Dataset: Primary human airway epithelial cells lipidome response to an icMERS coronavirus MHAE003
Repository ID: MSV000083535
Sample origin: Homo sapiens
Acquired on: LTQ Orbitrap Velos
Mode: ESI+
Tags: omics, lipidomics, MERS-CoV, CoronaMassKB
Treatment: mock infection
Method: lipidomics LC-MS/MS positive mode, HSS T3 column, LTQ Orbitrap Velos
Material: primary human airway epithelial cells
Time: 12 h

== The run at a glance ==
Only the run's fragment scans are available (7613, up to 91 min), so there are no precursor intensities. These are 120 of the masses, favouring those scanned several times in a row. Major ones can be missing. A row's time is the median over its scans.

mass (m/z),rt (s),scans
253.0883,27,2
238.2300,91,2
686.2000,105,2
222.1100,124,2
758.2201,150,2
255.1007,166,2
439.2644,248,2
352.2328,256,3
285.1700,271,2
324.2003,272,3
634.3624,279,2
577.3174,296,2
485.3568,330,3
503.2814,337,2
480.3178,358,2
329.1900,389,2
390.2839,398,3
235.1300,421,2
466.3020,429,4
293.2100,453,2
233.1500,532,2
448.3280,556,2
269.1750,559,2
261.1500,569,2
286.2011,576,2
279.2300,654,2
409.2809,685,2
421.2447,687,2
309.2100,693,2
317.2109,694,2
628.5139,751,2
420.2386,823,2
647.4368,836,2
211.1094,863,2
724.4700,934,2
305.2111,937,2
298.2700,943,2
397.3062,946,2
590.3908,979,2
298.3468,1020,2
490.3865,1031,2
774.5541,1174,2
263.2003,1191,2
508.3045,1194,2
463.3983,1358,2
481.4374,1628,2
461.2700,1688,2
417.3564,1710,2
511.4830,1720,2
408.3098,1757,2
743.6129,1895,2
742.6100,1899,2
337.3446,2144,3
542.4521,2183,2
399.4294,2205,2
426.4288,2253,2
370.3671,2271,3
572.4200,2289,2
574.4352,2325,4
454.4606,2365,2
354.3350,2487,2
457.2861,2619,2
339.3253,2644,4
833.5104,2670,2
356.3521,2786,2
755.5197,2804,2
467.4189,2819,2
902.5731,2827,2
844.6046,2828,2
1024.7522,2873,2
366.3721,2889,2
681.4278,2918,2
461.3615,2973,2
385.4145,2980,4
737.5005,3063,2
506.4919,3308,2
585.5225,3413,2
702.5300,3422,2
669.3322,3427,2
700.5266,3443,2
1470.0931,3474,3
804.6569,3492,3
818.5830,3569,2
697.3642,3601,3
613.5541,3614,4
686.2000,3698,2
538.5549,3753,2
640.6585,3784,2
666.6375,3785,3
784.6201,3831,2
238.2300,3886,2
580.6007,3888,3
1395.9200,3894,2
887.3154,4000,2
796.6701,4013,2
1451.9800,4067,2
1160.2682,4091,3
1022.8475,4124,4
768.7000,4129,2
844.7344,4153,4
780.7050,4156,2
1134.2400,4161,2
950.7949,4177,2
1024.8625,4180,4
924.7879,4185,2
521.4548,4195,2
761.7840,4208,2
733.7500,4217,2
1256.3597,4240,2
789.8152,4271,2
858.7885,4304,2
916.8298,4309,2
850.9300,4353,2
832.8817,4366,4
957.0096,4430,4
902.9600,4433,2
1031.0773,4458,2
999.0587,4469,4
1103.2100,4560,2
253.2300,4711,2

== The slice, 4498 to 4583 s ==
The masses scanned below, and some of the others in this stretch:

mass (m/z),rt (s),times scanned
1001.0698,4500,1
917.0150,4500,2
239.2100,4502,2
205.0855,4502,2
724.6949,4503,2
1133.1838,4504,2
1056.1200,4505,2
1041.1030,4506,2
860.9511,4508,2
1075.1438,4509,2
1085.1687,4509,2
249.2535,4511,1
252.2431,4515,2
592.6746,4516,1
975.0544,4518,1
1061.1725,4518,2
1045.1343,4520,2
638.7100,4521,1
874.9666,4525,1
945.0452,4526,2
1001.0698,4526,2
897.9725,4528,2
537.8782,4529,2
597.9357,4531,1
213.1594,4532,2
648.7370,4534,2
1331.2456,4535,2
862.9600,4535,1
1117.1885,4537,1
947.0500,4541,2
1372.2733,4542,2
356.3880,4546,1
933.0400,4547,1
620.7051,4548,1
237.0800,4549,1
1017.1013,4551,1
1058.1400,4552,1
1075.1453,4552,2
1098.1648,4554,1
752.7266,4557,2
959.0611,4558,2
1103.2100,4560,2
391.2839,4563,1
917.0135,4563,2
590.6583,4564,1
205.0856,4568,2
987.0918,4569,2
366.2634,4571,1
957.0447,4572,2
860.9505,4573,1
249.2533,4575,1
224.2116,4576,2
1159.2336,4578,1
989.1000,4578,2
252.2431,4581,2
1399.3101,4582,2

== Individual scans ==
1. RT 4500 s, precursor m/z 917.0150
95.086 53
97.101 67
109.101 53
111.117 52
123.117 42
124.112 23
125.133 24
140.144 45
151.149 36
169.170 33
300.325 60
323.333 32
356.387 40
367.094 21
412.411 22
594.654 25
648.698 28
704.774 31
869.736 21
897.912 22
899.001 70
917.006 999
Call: Small ions: 169.170 C10H21N2+, 151.149 C11H19+, 140.144 C9H18N+, 125.133 C9H17+, 124.112 C8H14N+, 123.117 C9H15+, 111.117 C8H15+, 109.101 C8H13+, 97.101 C7H13+, 95.086 C7H11+.

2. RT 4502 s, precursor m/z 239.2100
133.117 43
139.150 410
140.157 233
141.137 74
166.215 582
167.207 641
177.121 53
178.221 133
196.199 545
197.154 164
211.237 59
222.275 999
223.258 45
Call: The ion is C14H27N2O+. This scan alone may not settle the call. Some main peaks are unassigned, so the spectrum may be mixed.

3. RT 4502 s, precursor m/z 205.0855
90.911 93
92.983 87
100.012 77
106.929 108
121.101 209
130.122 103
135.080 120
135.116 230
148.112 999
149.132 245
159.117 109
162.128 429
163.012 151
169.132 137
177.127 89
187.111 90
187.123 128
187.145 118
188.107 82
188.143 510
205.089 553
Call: Best ion formula, uncertain: C12H13O3+. This scan alone may not settle the call.

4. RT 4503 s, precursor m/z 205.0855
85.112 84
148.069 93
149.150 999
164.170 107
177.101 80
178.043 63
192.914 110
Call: Best ion formula, uncertain: C12H13O3+. This scan alone may not settle the call. Some main peaks are unassigned, so the spectrum may be mixed.

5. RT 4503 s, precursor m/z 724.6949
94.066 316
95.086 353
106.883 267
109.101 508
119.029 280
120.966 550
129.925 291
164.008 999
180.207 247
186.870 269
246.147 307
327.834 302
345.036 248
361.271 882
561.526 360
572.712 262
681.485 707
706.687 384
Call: Best ion formula, uncertain: C49H90NO2+.

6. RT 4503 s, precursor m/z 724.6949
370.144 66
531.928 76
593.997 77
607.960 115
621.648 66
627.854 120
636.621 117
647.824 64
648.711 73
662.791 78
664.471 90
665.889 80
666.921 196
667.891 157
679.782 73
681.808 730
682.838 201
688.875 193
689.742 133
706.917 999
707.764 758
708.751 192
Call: Best ion formula, uncertain: C49H90NO2+. This scan alone may not settle the call.

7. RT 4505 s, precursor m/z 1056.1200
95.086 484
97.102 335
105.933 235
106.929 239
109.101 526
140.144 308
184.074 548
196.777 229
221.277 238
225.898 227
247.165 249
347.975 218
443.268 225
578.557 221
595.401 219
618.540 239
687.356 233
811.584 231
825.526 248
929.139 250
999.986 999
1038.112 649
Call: Neutral losses: H2O to 1038.112. Small ions: 140.144 C9H18N+, 109.101 C8H13+, 97.102 C7H13+, 95.086 C7H11+.

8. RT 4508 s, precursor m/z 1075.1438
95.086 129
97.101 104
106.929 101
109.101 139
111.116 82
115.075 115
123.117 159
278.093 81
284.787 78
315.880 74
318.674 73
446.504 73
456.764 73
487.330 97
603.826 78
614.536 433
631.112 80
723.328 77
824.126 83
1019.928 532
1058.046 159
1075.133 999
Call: Small ions: 123.117 C9H15+, 111.116 C8H15+, 109.101 C8H13+, 97.101 C7H13+, 95.086 C7H11+.

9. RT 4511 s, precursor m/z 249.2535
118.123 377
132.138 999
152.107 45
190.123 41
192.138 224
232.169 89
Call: Small ions: 132.138 C7H18NO+, 118.123 C6H16NO+.

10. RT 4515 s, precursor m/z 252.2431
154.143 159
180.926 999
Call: The ion is C15H30N3+. This scan alone may not settle the call. Some main peaks are unassigned, so the spectrum may be mixed.

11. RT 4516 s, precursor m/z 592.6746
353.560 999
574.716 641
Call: Best ion formula, uncertain: C41H86N+. This scan alone may not settle the call.

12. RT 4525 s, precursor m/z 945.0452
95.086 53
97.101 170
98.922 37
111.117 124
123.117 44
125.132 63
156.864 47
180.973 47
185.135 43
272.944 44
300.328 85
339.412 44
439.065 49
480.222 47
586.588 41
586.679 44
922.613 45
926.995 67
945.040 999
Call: Small ions: 125.132 C9H17+, 123.117 C9H15+, 111.117 C8H15+, 97.101 C7H13+, 95.086 C7H11+.

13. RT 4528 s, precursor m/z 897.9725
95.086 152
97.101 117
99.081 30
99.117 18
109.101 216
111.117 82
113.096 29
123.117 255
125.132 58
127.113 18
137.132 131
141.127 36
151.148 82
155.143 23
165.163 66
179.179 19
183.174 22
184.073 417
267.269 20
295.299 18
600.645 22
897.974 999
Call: Small ions: 165.163 C12H21+, 151.148 C11H19+, 137.132 C10H17+, 125.132 C9H17+, 123.117 C9H15+, 111.117 C8H15+, 109.101 C8H13+, 97.101 C7H13+, 95.086 C7H11+.

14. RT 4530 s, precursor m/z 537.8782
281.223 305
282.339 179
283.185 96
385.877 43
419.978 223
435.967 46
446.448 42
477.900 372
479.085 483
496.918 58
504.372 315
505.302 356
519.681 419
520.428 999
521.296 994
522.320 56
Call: Likely inorganic or metal-containing ion. This scan alone may not settle the call. Estimated probability 0.78.

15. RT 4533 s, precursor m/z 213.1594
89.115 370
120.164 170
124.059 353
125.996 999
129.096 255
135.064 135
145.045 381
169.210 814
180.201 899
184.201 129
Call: Best ion formula, uncertain: C11H21N2O2+.

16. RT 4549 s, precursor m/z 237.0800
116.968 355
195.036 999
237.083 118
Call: Likely inorganic or metal-containing ion. Estimated probability 0.93.

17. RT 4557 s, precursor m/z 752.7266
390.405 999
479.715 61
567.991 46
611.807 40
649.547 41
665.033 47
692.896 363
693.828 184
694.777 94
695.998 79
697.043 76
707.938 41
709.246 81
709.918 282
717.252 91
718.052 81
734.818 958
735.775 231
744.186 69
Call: Best ion formula, uncertain: C51H94NO2+.

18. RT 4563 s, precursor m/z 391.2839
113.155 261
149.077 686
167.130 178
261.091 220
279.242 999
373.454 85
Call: Best ion formula, uncertain: C24H39O4+. This scan alone may not settle the call. Some main peaks are unassigned, so the spectrum may be mixed.

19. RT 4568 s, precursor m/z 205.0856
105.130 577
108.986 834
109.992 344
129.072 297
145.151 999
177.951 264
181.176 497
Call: Best ion formula, uncertain: C12H13O3+. This scan alone may not settle the call. Some main peaks are unassigned, so the spectrum may be mixed.

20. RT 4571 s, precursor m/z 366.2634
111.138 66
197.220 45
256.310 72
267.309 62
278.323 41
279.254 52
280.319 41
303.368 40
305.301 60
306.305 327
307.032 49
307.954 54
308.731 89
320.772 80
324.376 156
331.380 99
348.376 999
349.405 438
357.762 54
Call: Best ion formula, uncertain: C21H36NO4+. This scan alone may not settle the call. Some main peaks are unassigned, so the spectrum may be mixed.

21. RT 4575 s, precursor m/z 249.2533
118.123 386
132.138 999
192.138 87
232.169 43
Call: Small ions: 132.138 C7H18NO+, 118.123 C6H16NO+.

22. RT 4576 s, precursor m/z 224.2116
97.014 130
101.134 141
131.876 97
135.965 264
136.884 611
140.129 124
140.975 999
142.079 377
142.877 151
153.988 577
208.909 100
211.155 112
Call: The ion is C13H26N3+. This scan alone may not settle the call. Some main peaks are unassigned, so the spectrum may be mixed.

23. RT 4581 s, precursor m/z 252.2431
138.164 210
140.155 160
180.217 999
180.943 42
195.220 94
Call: The ion is C15H30N3+. This scan alone may not settle the call. Some main peaks are unassigned, so the spectrum may be mixed.

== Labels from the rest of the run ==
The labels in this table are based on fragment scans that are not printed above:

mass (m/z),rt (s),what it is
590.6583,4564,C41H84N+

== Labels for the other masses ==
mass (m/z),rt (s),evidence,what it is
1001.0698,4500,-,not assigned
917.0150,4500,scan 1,not assigned
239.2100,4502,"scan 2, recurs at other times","probably C14H27N2O+ (the spectrum may be mixed) (perhaps background, or a peak's tail)"
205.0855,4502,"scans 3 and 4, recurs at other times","tentatively C12H13O3+ (perhaps background, or a peak's tail)"
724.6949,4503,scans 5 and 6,tentatively C49H90NO2+
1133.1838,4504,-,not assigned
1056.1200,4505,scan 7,not assigned
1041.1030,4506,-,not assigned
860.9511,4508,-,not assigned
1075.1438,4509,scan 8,not assigned
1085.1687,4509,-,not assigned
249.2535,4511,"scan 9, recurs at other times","not assigned (perhaps background, or a peak's tail)"
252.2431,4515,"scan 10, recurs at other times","probably C15H30N3+ (the spectrum may be mixed) (perhaps background, or a peak's tail)"
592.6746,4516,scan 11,tentatively C41H86N+
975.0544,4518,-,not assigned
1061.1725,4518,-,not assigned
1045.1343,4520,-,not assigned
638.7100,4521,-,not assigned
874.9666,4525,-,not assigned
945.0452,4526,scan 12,not assigned
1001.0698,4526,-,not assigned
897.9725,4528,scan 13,not assigned
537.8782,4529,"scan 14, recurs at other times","probably an inorganic or metal-containing ion (perhaps background, or a peak's tail)"
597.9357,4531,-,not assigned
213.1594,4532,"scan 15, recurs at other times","tentatively C11H21N2O2+ (perhaps background, or a peak's tail)"
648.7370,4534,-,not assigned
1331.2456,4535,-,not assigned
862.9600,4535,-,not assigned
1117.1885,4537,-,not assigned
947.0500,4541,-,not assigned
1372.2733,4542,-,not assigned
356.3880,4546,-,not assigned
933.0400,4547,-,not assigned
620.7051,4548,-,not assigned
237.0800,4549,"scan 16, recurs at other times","probably an inorganic or metal-containing ion (perhaps background, or a peak's tail)"
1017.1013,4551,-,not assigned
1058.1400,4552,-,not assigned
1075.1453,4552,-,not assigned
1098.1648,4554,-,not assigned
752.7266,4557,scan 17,tentatively C51H94NO2+
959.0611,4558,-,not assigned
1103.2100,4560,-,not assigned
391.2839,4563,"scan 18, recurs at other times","tentatively C24H39O4+ (the spectrum may be mixed) (perhaps background, or a peak's tail)"
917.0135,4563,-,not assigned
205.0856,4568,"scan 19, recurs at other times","tentatively C12H13O3+ (the spectrum may be mixed) (perhaps background, or a peak's tail)"
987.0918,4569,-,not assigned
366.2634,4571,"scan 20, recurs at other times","tentatively C21H36NO4+ (the spectrum may be mixed) (perhaps background, or a peak's tail)"
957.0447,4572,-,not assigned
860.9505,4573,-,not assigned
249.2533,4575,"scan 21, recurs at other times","not assigned (perhaps background, or a peak's tail)"
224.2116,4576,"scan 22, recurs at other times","probably C13H26N3+ (the spectrum may be mixed) (perhaps background, or a peak's tail)"
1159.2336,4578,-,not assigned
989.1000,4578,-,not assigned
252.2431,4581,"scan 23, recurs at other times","probably C15H30N3+ (the spectrum may be mixed) (perhaps background, or a peak's tail)"
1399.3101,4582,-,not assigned